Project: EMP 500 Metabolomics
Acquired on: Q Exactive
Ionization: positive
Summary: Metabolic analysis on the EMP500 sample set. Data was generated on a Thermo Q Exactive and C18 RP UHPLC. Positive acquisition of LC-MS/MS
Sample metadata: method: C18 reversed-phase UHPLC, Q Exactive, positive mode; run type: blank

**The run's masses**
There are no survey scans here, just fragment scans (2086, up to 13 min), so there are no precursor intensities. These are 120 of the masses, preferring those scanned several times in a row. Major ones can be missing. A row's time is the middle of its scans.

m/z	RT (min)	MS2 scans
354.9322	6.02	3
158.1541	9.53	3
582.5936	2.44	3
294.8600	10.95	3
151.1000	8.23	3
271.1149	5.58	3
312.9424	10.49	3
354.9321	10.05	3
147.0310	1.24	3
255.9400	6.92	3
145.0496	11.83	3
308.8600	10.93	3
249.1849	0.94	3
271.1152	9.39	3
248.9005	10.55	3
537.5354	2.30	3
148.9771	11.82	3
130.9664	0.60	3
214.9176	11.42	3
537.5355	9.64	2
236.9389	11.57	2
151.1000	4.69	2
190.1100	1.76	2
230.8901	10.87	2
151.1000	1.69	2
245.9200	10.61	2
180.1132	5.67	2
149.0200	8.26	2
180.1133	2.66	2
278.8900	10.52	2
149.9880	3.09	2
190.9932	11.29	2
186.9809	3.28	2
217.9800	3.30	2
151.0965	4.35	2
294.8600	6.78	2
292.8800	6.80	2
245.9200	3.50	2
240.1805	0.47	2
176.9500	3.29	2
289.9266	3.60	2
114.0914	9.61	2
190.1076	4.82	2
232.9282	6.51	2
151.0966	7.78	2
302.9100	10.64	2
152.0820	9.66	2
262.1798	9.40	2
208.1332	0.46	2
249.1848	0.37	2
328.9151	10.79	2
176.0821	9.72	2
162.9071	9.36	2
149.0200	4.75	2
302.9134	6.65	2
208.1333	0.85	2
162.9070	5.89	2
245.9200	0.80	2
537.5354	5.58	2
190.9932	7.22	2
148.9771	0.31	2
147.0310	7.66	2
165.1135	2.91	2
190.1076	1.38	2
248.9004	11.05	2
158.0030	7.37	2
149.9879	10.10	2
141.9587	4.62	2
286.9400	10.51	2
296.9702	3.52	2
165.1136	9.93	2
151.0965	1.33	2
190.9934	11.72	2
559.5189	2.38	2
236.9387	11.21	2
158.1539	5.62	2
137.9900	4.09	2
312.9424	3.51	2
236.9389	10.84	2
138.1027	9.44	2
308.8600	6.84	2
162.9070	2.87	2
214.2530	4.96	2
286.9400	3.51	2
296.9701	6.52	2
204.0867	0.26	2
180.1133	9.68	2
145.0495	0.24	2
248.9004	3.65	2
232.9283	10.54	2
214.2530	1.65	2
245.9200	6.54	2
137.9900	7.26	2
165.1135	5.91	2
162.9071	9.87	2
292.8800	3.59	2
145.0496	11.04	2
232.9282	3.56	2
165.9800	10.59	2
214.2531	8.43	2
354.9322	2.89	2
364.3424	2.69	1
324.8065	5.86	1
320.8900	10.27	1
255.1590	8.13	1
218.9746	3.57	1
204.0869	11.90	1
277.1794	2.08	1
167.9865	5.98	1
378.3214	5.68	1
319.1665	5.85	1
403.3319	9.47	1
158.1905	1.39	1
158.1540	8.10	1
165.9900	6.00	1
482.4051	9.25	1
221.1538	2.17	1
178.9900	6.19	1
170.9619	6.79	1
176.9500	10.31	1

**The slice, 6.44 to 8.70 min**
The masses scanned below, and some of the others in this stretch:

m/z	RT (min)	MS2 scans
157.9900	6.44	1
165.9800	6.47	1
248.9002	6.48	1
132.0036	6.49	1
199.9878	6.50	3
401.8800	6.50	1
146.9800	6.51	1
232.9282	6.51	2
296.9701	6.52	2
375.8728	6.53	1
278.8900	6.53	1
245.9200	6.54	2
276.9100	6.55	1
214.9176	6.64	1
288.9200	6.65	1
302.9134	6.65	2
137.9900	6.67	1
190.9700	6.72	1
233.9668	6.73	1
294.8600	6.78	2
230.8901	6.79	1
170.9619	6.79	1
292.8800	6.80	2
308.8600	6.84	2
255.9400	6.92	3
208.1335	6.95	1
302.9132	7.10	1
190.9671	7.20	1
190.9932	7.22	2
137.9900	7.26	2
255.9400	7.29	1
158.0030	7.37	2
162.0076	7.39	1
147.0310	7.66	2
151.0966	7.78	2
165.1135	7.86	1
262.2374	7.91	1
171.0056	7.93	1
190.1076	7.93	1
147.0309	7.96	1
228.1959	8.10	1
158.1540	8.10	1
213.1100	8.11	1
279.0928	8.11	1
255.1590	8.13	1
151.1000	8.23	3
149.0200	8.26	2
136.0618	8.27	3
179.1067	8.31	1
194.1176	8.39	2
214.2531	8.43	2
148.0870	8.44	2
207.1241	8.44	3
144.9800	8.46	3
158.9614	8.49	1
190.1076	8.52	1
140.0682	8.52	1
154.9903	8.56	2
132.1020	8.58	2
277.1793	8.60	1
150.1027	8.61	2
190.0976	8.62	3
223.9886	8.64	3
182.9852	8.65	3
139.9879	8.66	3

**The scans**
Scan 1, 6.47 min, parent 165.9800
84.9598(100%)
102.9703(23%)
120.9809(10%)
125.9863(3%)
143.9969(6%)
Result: Reads as inorganic or metal-containing ion.

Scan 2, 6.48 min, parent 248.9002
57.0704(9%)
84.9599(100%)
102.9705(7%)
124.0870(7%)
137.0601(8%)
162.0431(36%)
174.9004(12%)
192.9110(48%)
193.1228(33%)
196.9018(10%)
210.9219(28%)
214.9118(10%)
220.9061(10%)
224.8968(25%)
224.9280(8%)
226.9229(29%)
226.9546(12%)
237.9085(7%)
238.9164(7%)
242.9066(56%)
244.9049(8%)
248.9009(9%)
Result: Reads as inorganic or metal-containing ion.

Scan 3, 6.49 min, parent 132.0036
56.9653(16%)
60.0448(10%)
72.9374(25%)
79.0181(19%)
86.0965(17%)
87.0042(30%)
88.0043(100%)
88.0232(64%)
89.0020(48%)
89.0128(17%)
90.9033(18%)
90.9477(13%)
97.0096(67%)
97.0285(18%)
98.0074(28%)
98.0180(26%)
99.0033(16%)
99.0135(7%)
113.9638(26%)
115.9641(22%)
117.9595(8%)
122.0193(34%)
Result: No confident formula. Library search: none.

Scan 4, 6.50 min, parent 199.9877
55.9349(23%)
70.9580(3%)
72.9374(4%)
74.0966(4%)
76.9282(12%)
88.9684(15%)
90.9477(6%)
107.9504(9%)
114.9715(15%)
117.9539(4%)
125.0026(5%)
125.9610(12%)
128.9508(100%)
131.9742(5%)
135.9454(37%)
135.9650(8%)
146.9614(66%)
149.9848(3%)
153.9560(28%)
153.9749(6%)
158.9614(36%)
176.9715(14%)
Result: Reads as inorganic or metal-containing ion.

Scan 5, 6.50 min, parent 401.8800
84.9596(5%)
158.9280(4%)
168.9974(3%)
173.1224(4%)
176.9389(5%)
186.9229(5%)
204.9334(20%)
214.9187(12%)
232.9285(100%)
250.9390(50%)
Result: Reads as inorganic or metal-containing ion.

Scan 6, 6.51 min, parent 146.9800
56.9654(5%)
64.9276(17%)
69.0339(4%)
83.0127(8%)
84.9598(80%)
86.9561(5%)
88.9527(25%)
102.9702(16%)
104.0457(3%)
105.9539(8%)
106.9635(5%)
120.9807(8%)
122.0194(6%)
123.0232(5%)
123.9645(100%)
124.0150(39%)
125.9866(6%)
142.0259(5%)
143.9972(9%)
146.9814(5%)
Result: Reads as inorganic or metal-containing ion.

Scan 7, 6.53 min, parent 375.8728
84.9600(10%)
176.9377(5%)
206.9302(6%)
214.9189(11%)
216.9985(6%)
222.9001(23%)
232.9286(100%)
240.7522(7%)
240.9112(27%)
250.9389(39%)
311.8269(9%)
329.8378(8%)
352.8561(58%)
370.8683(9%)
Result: Reads as inorganic or metal-containing ion.

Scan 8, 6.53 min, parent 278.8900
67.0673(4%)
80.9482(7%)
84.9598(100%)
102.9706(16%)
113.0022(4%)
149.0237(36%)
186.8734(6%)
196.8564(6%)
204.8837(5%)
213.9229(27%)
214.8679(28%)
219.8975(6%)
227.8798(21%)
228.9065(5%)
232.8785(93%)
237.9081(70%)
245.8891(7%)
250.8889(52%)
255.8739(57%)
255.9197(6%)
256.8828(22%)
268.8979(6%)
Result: Reads as inorganic or metal-containing ion.

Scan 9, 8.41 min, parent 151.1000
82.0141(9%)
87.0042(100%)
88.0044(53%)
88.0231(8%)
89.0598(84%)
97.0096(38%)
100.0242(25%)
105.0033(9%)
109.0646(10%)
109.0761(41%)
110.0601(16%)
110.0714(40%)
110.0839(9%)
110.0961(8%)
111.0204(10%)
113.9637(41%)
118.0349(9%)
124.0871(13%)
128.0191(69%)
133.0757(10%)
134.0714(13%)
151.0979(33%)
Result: No confident formula. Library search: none.

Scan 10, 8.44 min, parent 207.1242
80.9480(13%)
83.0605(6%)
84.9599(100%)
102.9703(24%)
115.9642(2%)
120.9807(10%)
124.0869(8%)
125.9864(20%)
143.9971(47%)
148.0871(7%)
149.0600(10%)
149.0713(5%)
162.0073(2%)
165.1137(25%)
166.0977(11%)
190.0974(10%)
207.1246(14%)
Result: Ion formula probably C10H15N4O+. Another ion of the same compound would help confirm this. Much of the strong signal is not assigned to this ion.

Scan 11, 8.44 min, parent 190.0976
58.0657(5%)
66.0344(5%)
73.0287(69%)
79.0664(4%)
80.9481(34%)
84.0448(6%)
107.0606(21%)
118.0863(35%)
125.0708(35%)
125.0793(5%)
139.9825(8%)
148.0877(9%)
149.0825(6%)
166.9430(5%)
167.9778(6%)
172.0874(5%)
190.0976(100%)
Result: Ion formula probably C10H12N3O+. A better scan would help confirm this.

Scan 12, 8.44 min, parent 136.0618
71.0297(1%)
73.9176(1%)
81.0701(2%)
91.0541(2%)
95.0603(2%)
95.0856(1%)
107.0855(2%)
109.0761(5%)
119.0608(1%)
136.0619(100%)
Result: Ion formula probably C5H6N5+.

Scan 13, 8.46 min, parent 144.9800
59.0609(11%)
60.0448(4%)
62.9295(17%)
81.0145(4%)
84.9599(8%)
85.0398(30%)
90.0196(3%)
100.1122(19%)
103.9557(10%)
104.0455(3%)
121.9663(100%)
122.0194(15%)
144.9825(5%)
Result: No confident formula. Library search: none.

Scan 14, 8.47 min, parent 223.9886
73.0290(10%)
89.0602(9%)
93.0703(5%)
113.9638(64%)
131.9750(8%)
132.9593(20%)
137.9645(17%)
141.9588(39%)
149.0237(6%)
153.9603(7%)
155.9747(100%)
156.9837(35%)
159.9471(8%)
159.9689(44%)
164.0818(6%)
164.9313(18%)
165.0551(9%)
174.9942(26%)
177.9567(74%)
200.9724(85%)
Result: Reads as inorganic or metal-containing ion.

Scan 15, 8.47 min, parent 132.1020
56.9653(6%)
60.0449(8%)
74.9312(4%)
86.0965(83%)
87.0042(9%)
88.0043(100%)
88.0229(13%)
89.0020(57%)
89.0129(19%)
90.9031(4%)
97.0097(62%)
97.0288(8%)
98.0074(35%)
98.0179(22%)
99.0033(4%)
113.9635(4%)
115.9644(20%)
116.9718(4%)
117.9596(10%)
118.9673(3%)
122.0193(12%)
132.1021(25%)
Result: C6H14NO2+; most likely C6H13NO2 as [M+H]+. No structure assigned. Much of the strong signal is not assigned to this ion.

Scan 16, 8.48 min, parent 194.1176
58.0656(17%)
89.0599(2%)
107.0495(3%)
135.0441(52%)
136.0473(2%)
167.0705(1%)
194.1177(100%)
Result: Tentatively (4-carboxyphenyl)methyl-trimethylazanium, C[N+](C)(C)Cc1ccc(C(=O)O)cc1 (C11H16NO2, [M]+).
Ranked candidates for C11H16NO2 [M]+: 0.58 (4-carboxyphenyl)methyl-trimethylazanium, C[N+](C)(C)Cc1ccc(C(=O)O)cc1; 0.06 (3-carboxyphenyl)methyl-trimethylazanium, C[N+](C)(C)Cc1cccc(C(=O)O)c1; 0.36 something else
Peaks: 194.1177: C11H16NO2+ (precursor); 135.0441: C8H7O2+ loss of C3H9N; 107.0495: C7H7O+ loss of C4H9NO; 58.0656: C3H8N+

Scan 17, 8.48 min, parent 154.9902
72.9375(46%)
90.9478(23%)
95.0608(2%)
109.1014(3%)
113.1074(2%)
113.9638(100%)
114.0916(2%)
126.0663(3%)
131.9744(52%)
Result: Reads as inorganic or metal-containing ion.

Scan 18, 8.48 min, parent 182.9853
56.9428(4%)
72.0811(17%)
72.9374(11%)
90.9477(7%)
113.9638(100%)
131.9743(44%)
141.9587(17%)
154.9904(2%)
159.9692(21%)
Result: Reads as inorganic or metal-containing ion.

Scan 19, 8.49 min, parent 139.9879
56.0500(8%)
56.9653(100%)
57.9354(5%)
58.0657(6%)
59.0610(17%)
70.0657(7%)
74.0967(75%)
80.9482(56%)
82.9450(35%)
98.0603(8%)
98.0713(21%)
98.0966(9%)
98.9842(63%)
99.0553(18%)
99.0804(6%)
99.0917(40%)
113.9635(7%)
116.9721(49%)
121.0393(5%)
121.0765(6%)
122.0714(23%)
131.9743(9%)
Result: Reads as inorganic or metal-containing ion. A better scan would help confirm this.

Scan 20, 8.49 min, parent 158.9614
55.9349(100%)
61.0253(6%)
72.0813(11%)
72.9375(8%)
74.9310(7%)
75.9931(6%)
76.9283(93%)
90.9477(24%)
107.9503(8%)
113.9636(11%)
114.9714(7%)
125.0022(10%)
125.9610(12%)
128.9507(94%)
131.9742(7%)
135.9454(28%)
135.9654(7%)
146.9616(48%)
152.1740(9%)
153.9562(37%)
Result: Reads as salt cluster ion.

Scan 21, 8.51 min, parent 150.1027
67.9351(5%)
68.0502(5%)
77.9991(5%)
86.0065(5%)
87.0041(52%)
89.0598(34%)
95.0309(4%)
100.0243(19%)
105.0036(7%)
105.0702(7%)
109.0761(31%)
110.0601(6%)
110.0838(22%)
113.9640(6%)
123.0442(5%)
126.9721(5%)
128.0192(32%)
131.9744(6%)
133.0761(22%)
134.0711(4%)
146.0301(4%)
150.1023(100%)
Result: Composition C8H12N3+; not identified further. A better scan would help confirm this.

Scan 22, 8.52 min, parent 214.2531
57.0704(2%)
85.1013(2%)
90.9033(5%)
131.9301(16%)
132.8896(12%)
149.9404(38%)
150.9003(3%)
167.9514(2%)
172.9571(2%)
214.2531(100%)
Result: Ion formula probably C14H32N+.

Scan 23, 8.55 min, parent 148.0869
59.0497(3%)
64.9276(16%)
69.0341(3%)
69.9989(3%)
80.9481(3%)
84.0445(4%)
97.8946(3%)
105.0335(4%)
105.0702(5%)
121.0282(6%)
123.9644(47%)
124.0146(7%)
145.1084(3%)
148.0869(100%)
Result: Ion formula probably C7H15OS+. What was isolated is the M+1 isotope of that ion.

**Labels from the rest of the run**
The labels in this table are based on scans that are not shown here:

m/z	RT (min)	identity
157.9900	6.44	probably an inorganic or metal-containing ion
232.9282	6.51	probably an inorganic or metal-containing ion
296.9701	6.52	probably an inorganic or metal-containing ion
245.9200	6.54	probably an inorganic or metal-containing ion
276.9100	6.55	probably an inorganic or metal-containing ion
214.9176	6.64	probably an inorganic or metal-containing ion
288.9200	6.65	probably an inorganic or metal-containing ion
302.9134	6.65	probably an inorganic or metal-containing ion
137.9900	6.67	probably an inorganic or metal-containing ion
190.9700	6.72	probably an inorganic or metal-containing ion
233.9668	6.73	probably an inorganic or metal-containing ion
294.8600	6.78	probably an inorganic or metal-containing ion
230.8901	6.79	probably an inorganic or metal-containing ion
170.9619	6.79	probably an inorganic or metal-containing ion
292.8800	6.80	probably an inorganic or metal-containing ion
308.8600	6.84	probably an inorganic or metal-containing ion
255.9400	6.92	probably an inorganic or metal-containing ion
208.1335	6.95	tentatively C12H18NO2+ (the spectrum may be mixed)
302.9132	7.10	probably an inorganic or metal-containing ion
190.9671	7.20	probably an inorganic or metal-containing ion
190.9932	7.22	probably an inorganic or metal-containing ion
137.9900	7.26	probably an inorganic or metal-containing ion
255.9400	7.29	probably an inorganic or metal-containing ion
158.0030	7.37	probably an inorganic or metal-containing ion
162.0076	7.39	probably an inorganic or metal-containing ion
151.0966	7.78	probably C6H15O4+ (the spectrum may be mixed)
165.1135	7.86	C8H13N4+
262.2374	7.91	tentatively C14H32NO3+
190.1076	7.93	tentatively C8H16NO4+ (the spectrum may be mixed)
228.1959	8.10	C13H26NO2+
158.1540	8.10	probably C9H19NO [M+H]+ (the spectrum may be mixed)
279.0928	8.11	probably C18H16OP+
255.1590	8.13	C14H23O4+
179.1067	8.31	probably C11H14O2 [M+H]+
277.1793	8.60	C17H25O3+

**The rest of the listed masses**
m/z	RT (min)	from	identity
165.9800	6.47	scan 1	probably an inorganic or metal-containing ion
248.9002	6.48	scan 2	probably an inorganic or metal-containing ion
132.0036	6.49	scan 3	no label
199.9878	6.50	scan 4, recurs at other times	probably an inorganic or metal-containing ion (perhaps background, or a peak's tail)
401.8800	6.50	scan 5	probably an inorganic or metal-containing ion
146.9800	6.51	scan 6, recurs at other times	probably an inorganic or metal-containing ion (perhaps background, or a peak's tail)
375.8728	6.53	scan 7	probably an inorganic or metal-containing ion
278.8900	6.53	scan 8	probably an inorganic or metal-containing ion
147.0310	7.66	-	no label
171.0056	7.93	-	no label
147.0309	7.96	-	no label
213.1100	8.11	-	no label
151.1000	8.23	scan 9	no label
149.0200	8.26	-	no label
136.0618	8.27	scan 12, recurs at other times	tentatively C5H6N5+ (perhaps background, or a peak's tail)
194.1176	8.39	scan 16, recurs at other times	tentatively (4-carboxyphenyl)methyl-trimethylazanium, C11H16NO2 [M]+, usually a lab contaminant (perhaps background, or a peak's tail)
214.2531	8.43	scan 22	tentatively C14H32N+
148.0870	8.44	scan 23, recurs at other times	perhaps an isotope peak of C7H15OS+ (perhaps background, or a peak's tail)
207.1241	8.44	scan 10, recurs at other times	tentatively C10H15N4O+ (the spectrum may be mixed) (perhaps background, or a peak's tail)
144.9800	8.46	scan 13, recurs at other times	no label (perhaps background, or a peak's tail)
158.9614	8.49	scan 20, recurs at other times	probably a salt cluster ion (perhaps background, or a peak's tail)
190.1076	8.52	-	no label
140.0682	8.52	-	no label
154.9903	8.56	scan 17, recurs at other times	probably an inorganic or metal-containing ion (perhaps background, or a peak's tail)
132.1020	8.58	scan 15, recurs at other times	probably C6H13NO2 [M+H]+ (the spectrum may be mixed) (perhaps background, or a peak's tail)
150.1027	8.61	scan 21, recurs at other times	probably C8H12N3+ (perhaps background, or a peak's tail)
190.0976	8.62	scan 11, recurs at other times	tentatively C10H12N3O+ (perhaps background, or a peak's tail)
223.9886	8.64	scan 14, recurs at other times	probably an inorganic or metal-containing ion (perhaps background, or a peak's tail)
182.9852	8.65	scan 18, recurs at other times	probably an inorganic or metal-containing ion (perhaps background, or a peak's tail)
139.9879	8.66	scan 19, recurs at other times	probably an inorganic or metal-containing ion (perhaps background, or a peak's tail)